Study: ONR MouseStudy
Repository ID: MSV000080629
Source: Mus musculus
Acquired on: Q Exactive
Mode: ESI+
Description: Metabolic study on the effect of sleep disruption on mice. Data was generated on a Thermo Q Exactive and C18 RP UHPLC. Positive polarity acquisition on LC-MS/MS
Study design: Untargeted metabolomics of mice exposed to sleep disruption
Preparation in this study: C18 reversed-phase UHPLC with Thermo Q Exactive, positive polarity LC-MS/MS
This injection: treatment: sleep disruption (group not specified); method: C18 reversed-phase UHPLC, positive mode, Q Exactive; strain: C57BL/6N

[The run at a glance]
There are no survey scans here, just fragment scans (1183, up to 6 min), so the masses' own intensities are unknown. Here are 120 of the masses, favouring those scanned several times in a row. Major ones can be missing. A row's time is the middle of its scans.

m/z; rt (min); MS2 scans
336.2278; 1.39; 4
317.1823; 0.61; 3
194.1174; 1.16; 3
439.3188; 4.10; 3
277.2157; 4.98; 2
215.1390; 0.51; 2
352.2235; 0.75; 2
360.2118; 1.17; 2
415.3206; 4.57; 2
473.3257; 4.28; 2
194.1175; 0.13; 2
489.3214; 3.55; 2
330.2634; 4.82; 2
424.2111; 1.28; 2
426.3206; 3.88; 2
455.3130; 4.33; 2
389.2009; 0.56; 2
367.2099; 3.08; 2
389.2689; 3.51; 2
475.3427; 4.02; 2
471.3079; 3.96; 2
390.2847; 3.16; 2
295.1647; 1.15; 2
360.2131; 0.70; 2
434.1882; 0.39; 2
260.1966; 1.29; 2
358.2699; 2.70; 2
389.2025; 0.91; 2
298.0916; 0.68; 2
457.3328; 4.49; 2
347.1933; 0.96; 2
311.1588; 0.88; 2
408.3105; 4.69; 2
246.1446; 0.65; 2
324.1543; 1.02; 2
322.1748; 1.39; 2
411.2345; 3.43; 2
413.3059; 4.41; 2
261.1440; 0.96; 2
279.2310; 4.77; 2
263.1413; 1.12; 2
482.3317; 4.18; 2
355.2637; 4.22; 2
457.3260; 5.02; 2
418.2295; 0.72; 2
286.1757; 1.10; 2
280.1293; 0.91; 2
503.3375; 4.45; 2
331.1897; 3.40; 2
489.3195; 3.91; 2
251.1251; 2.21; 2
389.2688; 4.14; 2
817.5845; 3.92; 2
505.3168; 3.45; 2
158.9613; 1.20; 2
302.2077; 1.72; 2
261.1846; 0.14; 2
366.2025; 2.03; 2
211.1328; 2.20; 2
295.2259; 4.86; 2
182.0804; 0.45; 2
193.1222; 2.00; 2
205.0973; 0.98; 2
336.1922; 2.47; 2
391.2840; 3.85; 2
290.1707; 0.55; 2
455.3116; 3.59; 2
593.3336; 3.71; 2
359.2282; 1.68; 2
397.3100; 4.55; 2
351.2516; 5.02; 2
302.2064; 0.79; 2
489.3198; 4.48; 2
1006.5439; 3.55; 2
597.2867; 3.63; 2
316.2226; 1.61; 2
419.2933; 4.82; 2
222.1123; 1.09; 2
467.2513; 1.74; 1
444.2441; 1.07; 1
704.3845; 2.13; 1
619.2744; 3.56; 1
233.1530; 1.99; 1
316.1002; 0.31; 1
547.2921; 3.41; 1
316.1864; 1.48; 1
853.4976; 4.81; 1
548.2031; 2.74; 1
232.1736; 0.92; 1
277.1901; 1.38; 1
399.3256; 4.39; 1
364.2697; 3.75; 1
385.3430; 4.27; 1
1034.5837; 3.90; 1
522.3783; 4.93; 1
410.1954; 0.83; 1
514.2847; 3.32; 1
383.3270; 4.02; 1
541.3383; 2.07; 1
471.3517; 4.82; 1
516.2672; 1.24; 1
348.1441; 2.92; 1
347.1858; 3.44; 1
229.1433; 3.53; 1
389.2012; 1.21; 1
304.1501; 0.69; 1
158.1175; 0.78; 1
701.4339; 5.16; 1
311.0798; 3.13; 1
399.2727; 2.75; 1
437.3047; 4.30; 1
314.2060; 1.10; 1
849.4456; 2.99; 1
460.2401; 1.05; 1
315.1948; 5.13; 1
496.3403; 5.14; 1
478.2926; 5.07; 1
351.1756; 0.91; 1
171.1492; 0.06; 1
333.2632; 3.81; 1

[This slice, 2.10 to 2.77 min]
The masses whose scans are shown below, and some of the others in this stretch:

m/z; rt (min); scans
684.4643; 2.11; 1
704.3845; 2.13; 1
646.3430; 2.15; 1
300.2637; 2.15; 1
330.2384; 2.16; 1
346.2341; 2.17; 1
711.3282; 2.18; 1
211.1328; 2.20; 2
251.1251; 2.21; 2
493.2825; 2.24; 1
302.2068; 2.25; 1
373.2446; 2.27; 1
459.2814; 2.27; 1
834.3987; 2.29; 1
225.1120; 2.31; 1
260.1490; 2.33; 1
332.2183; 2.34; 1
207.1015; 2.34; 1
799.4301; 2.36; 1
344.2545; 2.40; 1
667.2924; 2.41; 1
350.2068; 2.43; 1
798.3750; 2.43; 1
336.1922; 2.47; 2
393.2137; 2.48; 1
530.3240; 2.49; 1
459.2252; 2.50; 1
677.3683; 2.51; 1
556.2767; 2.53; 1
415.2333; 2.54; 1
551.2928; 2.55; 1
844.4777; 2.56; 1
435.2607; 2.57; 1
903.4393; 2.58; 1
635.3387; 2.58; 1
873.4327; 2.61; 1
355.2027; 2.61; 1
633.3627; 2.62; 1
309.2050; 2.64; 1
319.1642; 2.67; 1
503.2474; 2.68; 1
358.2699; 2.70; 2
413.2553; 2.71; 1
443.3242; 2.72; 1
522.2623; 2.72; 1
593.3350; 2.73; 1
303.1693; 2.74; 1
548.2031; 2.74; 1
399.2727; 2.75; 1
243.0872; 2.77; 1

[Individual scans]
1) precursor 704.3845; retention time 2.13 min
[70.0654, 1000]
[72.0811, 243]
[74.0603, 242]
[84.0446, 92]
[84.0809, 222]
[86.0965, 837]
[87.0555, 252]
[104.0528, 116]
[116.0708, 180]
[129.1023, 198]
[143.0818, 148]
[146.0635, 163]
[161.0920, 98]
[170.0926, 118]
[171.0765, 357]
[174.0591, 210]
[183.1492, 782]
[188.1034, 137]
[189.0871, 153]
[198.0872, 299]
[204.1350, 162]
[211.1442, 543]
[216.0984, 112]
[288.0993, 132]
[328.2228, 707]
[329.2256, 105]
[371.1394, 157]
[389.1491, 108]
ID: Ion formula probably C30H54N7O12+. Confidence 0.68.
Peak assignments:
70.0654 = C4H8N+
72.0811 = C4H10N+
74.0603 = C3H8NO+
84.0446 = C4H6NO+
84.0809 = C5H10N+
86.0965 = C5H12N+
87.0555 = C3H7N2O+
116.0708 = C5H10NO2+
129.1023 = C6H13N2O+
143.0818 = C6H11N2O2+
161.0920 = C6H13N2O3+
170.0926 = C7H12N3O2+
171.0765 = C7H11N2O3+
183.1492 = C10H19N2O+
188.1034 = C7H14N3O3+
198.0872 = C8H12N3O3+
204.1350 = C8H18N3O3+
211.1442 = C11H19N2O2+

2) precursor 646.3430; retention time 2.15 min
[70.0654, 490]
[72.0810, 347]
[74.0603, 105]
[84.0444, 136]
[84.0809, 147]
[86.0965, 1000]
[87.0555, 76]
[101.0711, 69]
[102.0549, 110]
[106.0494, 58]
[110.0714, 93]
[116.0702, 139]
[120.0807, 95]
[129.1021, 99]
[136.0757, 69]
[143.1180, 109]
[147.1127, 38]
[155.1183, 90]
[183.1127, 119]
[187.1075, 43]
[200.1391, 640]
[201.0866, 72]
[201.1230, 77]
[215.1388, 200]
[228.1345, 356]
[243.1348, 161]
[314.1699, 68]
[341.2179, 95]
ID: Likely formula C27H47N7O11 ([M+H]+, ion C27H48N7O11+). Confidence 0.80.
Peak assignments:
70.0654 = C4H8N+
72.0810 = C4H10N+
74.0603 = C3H8NO+
84.0444 = C4H6NO+
84.0809 = C5H10N+
86.0965 = C5H12N+
87.0555 = C3H7N2O+
101.0711 = C4H9N2O+
102.0549 = C4H8NO2+
106.0494 = C3H8NO3+
110.0714 = C5H8N3+
116.0702 = C5H10NO2+
120.0807 = C8H10N+
129.1021 = C6H13N2O+
136.0757 = C8H10NO+
143.1180 = C7H15N2O+
155.1183 = C8H15N2O+
183.1127 = C9H15N2O2+
187.1075 = C8H15N2O3+
200.1391 = C9H18N3O2+
201.0866 = C8H13N2O4+
201.1230 = C9H17N2O3+
215.1388 = C10H19N2O3+
228.1345 = C10H18N3O3+
314.1699 = C14H24N3O5+

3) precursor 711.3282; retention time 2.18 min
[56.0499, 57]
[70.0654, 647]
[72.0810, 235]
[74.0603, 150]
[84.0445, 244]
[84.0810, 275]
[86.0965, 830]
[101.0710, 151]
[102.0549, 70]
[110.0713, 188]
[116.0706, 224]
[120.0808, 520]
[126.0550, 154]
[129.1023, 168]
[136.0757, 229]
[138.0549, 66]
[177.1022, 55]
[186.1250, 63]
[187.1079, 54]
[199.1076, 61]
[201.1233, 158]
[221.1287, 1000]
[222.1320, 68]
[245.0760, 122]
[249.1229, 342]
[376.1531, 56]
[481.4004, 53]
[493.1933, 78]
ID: Small ions: 120.0808 C8H10N+, 116.0706 C5H10NO2+, 102.0549 C4H8NO2+, 101.0710 C4H9N2O+, 86.0965 C5H12N+, 84.0810 C5H10N+, 84.0445 C4H6NO+, 74.0603 C3H8NO+, 72.0810 C4H10N+, 70.0654 C4H8N+, 56.0499 C3H6N+. Commonly read as 120.0808 (phenylalanine immonium), 86.0965 (leucine or isoleucine immonium), 84.0810 (lysine or pipecolate immonium), though other structures fit.

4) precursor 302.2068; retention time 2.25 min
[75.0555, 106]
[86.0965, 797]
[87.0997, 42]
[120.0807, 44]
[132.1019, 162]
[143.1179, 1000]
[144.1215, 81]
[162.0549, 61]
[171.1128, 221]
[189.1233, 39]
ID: Likely formula C14H27N3O4 ([M+H]+, ion C14H28N3O4+). Confidence 0.99.
Ranked candidates for C14H27N3O4 [M+H]+:
Gly-Ile-Ile, CCC(C)C(NC(=O)C(NC(=O)CN)C(C)CC)C(=O)O: 0.17
Gly-Leu-Ile, CCC(C)C(NC(=O)C(CC(C)C)NC(=O)CN)C(=O)O: 0.05
Gly-Ile-Leu, CCC(C)C(NC(=O)CN)C(=O)NC(CC(C)C)C(=O)O: 0.04
none of these: 0.74
Peak assignments:
75.0555 = C2H7N2O+
86.0965 = C5H12N+
120.0807 = C8H10N+
132.1019 = C6H14NO2+
143.1179 = C7H15N2O+
162.0549 = C9H8NO2+
171.1128 = C8H15N2O2+

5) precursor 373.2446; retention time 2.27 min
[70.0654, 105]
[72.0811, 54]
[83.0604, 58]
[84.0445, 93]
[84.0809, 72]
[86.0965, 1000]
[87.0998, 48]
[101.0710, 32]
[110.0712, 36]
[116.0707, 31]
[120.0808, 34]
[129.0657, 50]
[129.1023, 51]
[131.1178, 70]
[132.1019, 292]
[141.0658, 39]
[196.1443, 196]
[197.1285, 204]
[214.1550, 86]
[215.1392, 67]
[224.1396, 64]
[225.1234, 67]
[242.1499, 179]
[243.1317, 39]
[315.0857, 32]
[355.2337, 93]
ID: [M+H]+ of C17H32N4O5; a weak lead is Gln-Leu-Ile, CCC(C)C(NC(=O)C(CC(C)C)NC(=O)C(N)CCC(N)=O)C(=O)O or something close to it. Confidence 0.51. Likely class: Carboxylic acids and derivatives.
Peak assignments:
70.0654 = C4H8N+
72.0811 = C4H10N+
83.0604 = C4H7N2+
84.0445 = C4H6NO+
84.0809 = C5H10N+
86.0965 = C5H12N+
129.0657 = C5H9N2O2+
129.1023 = C6H13N2O+
131.1178 = C6H15N2O+
132.1019 = C6H14NO2+
196.1443 = C10H18N3O+
197.1285 = C10H17N2O2+
214.1550 = C10H20N3O2+
215.1392 = C10H19N2O3+
224.1396 = C11H18N3O2+
225.1234 = C11H17N2O3+
242.1499 = C11H20N3O3+
355.2337 = C17H31N4O4+ loss of H2O

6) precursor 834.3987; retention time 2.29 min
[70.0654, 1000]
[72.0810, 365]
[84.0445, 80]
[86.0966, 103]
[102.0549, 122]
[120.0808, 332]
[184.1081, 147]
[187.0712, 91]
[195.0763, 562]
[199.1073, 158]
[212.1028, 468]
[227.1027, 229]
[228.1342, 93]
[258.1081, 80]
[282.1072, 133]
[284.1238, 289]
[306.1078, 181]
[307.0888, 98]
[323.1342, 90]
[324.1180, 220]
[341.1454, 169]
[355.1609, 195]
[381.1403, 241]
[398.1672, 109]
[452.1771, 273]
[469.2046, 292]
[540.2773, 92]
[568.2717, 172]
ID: Small ions: 120.0808 C8H10N+, 102.0549 C4H8NO2+, 86.0966 C5H12N+, 84.0445 C4H6NO+, 72.0810 C4H10N+, 70.0654 C4H8N+. Commonly read as 120.0808 (phenylalanine immonium), 70.0654 (proline immonium), though other structures fit.

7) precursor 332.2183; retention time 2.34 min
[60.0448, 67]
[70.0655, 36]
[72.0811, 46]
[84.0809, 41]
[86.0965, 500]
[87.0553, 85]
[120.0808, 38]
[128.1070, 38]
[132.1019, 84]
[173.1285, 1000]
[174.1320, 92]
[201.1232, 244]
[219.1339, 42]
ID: Likely formula C15H29N3O5 ([M+H]+, ion C15H30N3O5+). Confidence 0.98. Likely class: Carboxylic acids and derivatives.
Ranked candidates for C15H29N3O5 [M+H]+:
Ser-Ile-Ile, CCC(C)C(NC(=O)C(NC(=O)C(N)CO)C(C)CC)C(=O)O: 0.16
Ser-Ile-Leu, CCC(C)C(NC(=O)C(N)CO)C(=O)NC(CC(C)C)C(=O)O: 0.10
Ser-Leu-Leu, CC(C)CC(NC(=O)C(CC(C)C)NC(=O)C(N)CO)C(=O)O: 0.04
Ser-Leu-Ile, CCC(C)C(NC(=O)C(CC(C)C)NC(=O)C(N)CO)C(=O)O: 0.04
none of these: 0.66
Peak assignments:
60.0448 = C2H6NO+
72.0811 = C4H10N+
84.0809 = C5H10N+
86.0965 = C5H12N+
87.0553 = C3H7N2O+
132.1019 = C6H14NO2+
173.1285 = C8H17N2O2+
201.1232 = C9H17N2O3+
219.1339 = C9H19N2O4+

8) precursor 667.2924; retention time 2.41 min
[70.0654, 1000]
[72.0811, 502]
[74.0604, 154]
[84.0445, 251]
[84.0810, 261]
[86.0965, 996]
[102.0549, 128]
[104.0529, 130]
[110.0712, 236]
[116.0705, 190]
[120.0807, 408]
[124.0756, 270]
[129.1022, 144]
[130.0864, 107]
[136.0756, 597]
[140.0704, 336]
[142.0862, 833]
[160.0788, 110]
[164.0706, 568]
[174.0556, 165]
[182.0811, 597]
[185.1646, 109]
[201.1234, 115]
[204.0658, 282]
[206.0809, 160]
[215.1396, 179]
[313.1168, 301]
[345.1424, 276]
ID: Ion formula probably C34H43N4O10+. A better scan would help confirm this. Confidence 0.62.
Peak assignments:
70.0654 = C4H8N+
72.0811 = C4H10N+
74.0604 = C3H8NO+
84.0445 = C4H6NO+
84.0810 = C5H10N+
86.0965 = C5H12N+
102.0549 = C4H8NO2+
110.0712 = C5H8N3+
116.0705 = C5H10NO2+
120.0807 = C8H10N+
124.0756 = C7H10NO+
129.1022 = C6H13N2O+
130.0864 = C6H12NO2+
136.0756 = C8H10NO+
140.0704 = C7H10NO2+
142.0862 = C7H12NO2+
164.0706 = C9H10NO2+
174.0556 = C10H8NO2+
182.0811 = C9H12NO3+
185.1646 = C10H21N2O+
201.1234 = C9H17N2O3+
204.0658 = C11H10NO3+
206.0809 = C11H12NO3+
215.1396 = C10H19N2O3+
313.1168 = C17H17N2O4+

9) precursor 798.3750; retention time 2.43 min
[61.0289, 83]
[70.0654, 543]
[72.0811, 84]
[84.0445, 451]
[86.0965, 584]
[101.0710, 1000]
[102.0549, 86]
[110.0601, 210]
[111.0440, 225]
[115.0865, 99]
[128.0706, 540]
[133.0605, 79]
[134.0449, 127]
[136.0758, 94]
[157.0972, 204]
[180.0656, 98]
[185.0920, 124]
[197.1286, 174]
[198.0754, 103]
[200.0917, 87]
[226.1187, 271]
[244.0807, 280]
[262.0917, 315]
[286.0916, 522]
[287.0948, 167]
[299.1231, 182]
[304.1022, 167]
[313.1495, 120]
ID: Small ions: 115.0865 C5H11N2O+, 102.0549 C4H8NO2+, 101.0710 C4H9N2O+, 86.0965 C5H12N+, 84.0445 C4H6NO+, 72.0811 C4H10N+, 70.0654 C4H8N+, 61.0289 C2H5O2+. Commonly read as 86.0965 (leucine or isoleucine immonium), 84.0445 (glutamate or glutamine fragment), 70.0654 (proline immonium), though other structures fit.

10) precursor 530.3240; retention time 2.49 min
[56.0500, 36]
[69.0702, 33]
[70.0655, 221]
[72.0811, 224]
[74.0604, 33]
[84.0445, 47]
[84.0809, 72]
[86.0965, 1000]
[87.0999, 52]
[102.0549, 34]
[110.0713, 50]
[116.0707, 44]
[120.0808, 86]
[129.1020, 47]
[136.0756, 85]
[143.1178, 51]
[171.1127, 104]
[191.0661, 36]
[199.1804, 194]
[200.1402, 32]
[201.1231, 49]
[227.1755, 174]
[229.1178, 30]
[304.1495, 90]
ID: Small ions: 120.0808 C8H10N+, 86.0965 C5H12N+, 84.0809 C5H10N+, 72.0811 C4H10N+, 70.0655 C4H8N+. Commonly read as 86.0965 (leucine or isoleucine immonium), 70.0655 (proline immonium), though other structures fit.

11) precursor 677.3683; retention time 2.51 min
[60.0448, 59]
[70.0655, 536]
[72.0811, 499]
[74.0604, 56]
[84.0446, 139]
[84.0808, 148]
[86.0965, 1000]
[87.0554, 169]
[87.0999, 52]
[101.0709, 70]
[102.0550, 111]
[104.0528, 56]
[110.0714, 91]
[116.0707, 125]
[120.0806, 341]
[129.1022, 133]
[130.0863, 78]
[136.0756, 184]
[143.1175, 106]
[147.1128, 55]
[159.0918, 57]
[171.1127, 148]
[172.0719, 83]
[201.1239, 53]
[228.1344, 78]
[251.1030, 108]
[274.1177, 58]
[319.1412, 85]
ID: Small ions: 159.0918 C10H11N2+, 147.1128 C6H15N2O2+, 120.0806 C8H10N+, 116.0707 C5H10NO2+, 102.0550 C4H8NO2+, 101.0709 C4H9N2O+, 87.0554 C3H7N2O+, 86.0965 C5H12N+, 84.0808 C5H10N+, 84.0446 C4H6NO+, 74.0604 C3H8NO+, 72.0811 C4H10N+, 70.0655 C4H8N+, 60.0448 C2H6NO+. Commonly read as 120.0806 (phenylalanine immonium), 86.0965 (leucine or isoleucine immonium), 70.0655 (proline immonium), though other structures fit.

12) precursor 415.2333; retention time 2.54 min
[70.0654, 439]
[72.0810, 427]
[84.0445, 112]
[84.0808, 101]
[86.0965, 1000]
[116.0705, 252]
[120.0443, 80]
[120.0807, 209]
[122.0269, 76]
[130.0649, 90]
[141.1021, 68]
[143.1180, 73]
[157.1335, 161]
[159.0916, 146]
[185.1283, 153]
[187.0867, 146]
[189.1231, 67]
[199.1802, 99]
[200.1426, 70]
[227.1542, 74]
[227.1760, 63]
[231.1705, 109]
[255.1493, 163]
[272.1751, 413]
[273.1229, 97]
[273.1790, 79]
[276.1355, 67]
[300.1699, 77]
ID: [M+H]+ of C22H30N4O4; a weak lead is CCC(C)C(NC(=O)C(N)Cc1c[nH]c2ccccc12)C(=O)N1CCCC1C(=O)O or something close to it. Confidence 0.51. Likely class: Carboxylic acids and derivatives.
Ranked candidates for C22H30N4O4 [M+H]+:
CCC(C)C(NC(=O)C(N)Cc1c[nH]c2ccccc12)C(=O)N1CCCC1C(=O)O: 0.12
CC(C)CC(NC(=O)C(N)Cc1c[nH]c2ccccc12)C(=O)N1CCCC1C(=O)O: 0.05
none of these: 0.83
Peak assignments:
70.0654 = C4H8N+
72.0810 = C4H10N+
84.0445 = C4H6NO+
84.0808 = C5H10N+
86.0965 = C5H12N+
116.0705 = C5H10NO2+
120.0443 = C7H6NO+
120.0807 = C8H10N+
130.0649 = C9H8N+
141.1021 = C7H13N2O+
143.1180 = C7H15N2O+
157.1335 = C8H17N2O+
159.0916 = C10H11N2+
185.1283 = C9H17N2O2+
187.0867 = C11H11N2O+
189.1231 = C8H17N2O3+
199.1802 = C11H23N2O+
200.1426 = C14H18N+
227.1542 = C15H19N2+
227.1760 = C12H23N2O2+
231.1705 = C11H23N2O3+
255.1493 = C16H19N2O+
272.1751 = C16H22N3O+
273.1229 = C15H17N2O3+
300.1699 = C17H22N3O2+

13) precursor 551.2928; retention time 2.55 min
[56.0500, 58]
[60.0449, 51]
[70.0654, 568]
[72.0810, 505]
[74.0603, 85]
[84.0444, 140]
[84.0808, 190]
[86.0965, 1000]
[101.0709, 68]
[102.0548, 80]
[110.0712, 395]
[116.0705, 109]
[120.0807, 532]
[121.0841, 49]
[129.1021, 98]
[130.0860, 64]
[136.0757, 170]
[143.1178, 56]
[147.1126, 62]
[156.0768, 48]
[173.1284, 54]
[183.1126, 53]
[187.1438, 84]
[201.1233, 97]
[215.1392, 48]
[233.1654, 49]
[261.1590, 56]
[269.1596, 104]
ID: Small ions: 147.1126 C6H15N2O2+, 120.0807 C8H10N+, 116.0705 C5H10NO2+, 102.0548 C4H8NO2+, 101.0709 C4H9N2O+, 86.0965 C5H12N+, 84.0808 C5H10N+, 84.0444 C4H6NO+, 74.0603 C3H8NO+, 72.0810 C4H10N+, 70.0654 C4H8N+, 60.0449 C2H6NO+, 56.0500 C3H6N+. Commonly read as 120.0807 (phenylalanine immonium), 86.0965 (leucine or isoleucine immonium), 84.0808 (lysine or pipecolate immonium), though other structures fit.

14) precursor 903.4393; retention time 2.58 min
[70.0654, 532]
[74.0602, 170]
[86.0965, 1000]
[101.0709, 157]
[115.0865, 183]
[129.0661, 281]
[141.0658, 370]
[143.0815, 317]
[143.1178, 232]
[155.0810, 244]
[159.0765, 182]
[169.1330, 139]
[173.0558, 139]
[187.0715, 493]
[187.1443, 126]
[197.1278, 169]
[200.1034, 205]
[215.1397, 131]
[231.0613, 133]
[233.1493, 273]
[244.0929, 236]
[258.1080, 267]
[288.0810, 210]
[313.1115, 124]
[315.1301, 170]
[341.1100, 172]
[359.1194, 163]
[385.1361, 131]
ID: Small ions: 141.0658 C6H9N2O2+, 115.0865 C5H11N2O+, 101.0709 C4H9N2O+, 86.0965 C5H12N+, 74.0602 C3H8NO+, 70.0654 C4H8N+. Commonly read as 86.0965 (leucine or isoleucine immonium), 70.0654 (proline immonium), though other structures fit.

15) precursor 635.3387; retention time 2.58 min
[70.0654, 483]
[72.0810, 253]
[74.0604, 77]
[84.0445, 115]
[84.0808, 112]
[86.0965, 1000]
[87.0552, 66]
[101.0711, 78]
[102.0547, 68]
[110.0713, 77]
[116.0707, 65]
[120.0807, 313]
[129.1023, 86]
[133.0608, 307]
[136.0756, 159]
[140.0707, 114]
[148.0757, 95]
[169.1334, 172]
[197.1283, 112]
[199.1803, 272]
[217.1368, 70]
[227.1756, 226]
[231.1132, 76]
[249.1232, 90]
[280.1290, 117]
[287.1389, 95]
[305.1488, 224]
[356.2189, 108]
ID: Likely formula C30H46N6O9 ([M+H]+, ion C30H47N6O9+). Confidence 0.86.
Peak assignments:
70.0654 = C4H8N+
72.0810 = C4H10N+
74.0604 = C3H8NO+
84.0445 = C4H6NO+
84.0808 = C5H10N+
86.0965 = C5H12N+
87.0552 = C3H7N2O+
101.0711 = C4H9N2O+
102.0547 = C4H8NO2+
110.0713 = C5H8N3+
116.0707 = C5H10NO2+
120.0807 = C8H10N+
129.1023 = C6H13N2O+
133.0608 = C4H9N2O3+
136.0756 = C8H10NO+
140.0707 = C7H10NO2+
148.0757 = C9H10NO+
169.1334 = C9H17N2O+
197.1283 = C10H17N2O2+
199.1803 = C11H23N2O+
227.1756 = C12H23N2O2+
231.1132 = C13H15N2O2+
249.1232 = C13H17N2O3+
280.1290 = C13H18N3O4+
287.1389 = C16H19N2O3+
305.1488 = C16H21N2O4+
356.2189 = C17H30N3O5+

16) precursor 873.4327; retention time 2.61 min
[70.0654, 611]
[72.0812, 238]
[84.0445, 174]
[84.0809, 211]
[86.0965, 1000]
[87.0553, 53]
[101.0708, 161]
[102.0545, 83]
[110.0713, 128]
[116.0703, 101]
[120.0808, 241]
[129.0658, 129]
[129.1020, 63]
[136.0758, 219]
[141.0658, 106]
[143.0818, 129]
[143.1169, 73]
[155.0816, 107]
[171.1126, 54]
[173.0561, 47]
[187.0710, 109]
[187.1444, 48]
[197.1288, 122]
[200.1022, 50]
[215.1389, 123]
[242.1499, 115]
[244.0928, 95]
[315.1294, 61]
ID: Small ions: 141.0658 C6H9N2O2+, 129.0658 C5H9N2O2+, 120.0808 C8H10N+, 116.0703 C5H10NO2+, 102.0545 C4H8NO2+, 101.0708 C4H9N2O+, 87.0553 C3H7N2O+, 86.0965 C5H12N+, 84.0809 C5H10N+, 84.0445 C4H6NO+, 72.0812 C4H10N+, 70.0654 C4H8N+. Commonly read as 120.0808 (phenylalanine immonium), 86.0965 (leucine or isoleucine immonium), 84.0809 (lysine or pipecolate immonium), though other structures fit.

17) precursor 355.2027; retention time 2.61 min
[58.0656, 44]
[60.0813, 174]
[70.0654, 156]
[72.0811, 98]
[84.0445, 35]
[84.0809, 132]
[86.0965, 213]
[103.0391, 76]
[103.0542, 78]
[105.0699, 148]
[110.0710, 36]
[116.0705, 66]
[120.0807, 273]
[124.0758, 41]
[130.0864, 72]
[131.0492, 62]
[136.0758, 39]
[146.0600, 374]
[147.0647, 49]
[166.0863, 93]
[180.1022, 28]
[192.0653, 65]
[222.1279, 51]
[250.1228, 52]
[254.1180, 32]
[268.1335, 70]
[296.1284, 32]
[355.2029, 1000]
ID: Likely formula C21H27N2O3 ([M]+, ion C21H27N2O3+). Confidence 0.89.
Ranked candidates for C21H27N2O3 [M]+:
C[N+](C)(C)C(Cc1ccccc1)C(=O)NC(Cc1ccccc1)C(=O)O (in silico): 0.22
none of these: 0.78
Peak assignments:
58.0656 = C3H8N+
60.0813 = C3H10N+
70.0654 = C4H8N+
72.0811 = C4H10N+
84.0445 = C4H6NO+
84.0809 = C5H10N+
86.0965 = C5H12N+
103.0391 = C4H7O3+
103.0542 = C8H7+
105.0699 = C8H9+
116.0705 = C5H10NO2+
120.0807 = C8H10N+
124.0758 = C7H10NO+
130.0864 = C6H12NO2+
131.0492 = C9H7O+
136.0758 = C8H10NO+
146.0600 = C9H8NO+
166.0863 = C9H12NO2+
180.1022 = C10H14NO2+
192.0653 = C10H10NO3+
222.1279 = C16H16N+
250.1228 = C17H16NO+
254.1180 = C16H16NO2+
268.1335 = C17H18NO2+ loss of C4H9NO
296.1284 = C18H18NO3+ loss of C3H9N
355.2029 = C21H27N2O3+ (precursor)

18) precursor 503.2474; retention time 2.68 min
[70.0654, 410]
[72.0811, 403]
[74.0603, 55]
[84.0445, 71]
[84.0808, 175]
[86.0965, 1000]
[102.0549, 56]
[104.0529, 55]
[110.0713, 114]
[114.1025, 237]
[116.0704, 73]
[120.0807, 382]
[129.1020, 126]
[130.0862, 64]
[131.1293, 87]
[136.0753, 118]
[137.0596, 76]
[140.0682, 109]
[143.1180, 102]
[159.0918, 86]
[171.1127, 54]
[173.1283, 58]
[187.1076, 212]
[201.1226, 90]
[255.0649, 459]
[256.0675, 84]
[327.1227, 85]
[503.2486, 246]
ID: Small ions: 159.0918 C10H11N2+, 131.1293 C5H15N4+, 120.0807 C8H10N+, 116.0704 C5H10NO2+, 102.0549 C4H8NO2+, 86.0965 C5H12N+, 84.0808 C5H10N+, 84.0445 C4H6NO+, 74.0603 C3H8NO+, 72.0811 C4H10N+, 70.0654 C4H8N+. Commonly read as 120.0807 (phenylalanine immonium), 86.0965 (leucine or isoleucine immonium), 84.0808 (lysine or pipecolate immonium), though other structures fit.

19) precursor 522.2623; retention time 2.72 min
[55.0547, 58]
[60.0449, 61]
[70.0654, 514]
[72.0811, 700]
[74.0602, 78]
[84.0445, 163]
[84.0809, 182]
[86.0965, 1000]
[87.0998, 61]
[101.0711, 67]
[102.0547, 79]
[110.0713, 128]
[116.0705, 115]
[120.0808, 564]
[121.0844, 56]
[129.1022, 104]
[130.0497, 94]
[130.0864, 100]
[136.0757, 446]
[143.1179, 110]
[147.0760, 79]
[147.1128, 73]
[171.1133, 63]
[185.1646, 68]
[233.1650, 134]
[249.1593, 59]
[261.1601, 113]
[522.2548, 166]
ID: Small ions: 147.1128 C6H15N2O2+, 147.0760 C5H11N2O3+, 130.0497 C5H8NO3+, 120.0808 C8H10N+, 116.0705 C5H10NO2+, 102.0547 C4H8NO2+, 101.0711 C4H9N2O+, 86.0965 C5H12N+, 84.0809 C5H10N+, 84.0445 C4H6NO+, 74.0602 C3H8NO+, 72.0811 C4H10N+, 70.0654 C4H8N+, 60.0449 C2H6NO+, 55.0547 C4H7+. Commonly read as 120.0808 (phenylalanine immonium), 86.0965 (leucine or isoleucine immonium), 84.0809 (lysine or pipecolate immonium), though other structures fit.

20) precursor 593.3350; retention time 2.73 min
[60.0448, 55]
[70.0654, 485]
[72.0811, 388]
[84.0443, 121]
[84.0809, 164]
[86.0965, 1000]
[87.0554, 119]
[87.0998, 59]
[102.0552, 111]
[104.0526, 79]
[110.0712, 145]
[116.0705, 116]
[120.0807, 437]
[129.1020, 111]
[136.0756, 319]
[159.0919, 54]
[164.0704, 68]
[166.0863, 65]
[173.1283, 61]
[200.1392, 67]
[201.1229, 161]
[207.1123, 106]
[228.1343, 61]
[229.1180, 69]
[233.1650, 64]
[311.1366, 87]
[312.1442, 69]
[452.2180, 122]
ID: Small ions: 159.0919 C10H11N2+, 120.0807 C8H10N+, 116.0705 C5H10NO2+, 102.0552 C4H8NO2+, 87.0554 C3H7N2O+, 86.0965 C5H12N+, 84.0809 C5H10N+, 84.0443 C4H6NO+, 72.0811 C4H10N+, 70.0654 C4H8N+, 60.0448 C2H6NO+. Commonly read as 120.0807 (phenylalanine immonium), 86.0965 (leucine or isoleucine immonium), 84.0809 (lysine or pipecolate immonium), though other structures fit.

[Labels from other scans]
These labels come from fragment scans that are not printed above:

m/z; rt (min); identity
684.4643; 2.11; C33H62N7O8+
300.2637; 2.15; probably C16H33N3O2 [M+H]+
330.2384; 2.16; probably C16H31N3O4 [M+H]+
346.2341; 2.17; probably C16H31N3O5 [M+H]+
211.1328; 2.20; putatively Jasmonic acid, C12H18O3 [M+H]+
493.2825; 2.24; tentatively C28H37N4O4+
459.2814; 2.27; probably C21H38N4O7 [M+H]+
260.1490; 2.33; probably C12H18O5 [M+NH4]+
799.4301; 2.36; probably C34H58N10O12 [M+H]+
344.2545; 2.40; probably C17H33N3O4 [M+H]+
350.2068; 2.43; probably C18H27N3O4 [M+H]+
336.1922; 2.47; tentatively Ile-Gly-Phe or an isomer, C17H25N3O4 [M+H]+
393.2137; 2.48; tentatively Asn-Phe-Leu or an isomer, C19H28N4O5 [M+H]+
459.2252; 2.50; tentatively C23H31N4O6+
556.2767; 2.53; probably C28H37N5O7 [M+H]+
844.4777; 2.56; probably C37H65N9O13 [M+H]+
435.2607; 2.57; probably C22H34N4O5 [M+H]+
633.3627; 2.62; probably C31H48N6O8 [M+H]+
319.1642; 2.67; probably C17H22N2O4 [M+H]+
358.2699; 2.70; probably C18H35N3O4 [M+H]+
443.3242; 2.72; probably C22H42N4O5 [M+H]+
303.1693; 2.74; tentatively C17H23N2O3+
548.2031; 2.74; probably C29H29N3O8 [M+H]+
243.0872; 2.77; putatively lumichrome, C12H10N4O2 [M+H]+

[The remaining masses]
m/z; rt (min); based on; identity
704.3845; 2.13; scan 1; tentatively C30H54N7O12+
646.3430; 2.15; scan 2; probably C27H47N7O11 [M+H]+
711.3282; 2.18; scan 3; not assigned
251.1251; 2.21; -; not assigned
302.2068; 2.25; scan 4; probably C14H27N3O4 [M+H]+
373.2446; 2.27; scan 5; tentatively Gln-Leu-Ile or an isomer, C17H32N4O5 [M+H]+
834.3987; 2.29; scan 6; not assigned
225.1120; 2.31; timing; probably [M+H-H2O]+ of the molecule that gives 260.1490 (C12H18O5)
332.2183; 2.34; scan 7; probably C15H29N3O5 [M+H]+
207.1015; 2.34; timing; probably [M+H-2H2O]+ of the molecule that gives 260.1490 (C12H18O5)
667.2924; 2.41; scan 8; tentatively C34H43N4O10+
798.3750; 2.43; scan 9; not assigned
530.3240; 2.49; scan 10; not assigned
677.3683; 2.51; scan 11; not assigned
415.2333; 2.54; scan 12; tentatively CCC(C)C(NC(=O)C(N)Cc1c[nH]c2ccccc12)C(=O)N1CCCC1C(=O)O or an isomer, C22H30N4O4 [M+H]+
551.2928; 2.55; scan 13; not assigned
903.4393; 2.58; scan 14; not assigned
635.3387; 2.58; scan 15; probably C30H46N6O9 [M+H]+
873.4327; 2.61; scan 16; not assigned
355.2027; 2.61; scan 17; probably C21H27N2O3 [M]+
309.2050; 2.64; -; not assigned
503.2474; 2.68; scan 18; not assigned
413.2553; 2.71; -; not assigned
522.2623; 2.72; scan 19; not assigned
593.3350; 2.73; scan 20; not assigned
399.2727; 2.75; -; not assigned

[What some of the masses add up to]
- At 2.33 min, 3 masses probably come from one molecule, C12H18O5: 260.1490 [M+NH4]+, 225.1120 [M+H-H2O]+ and 207.1015 [M+H-2H2O]+.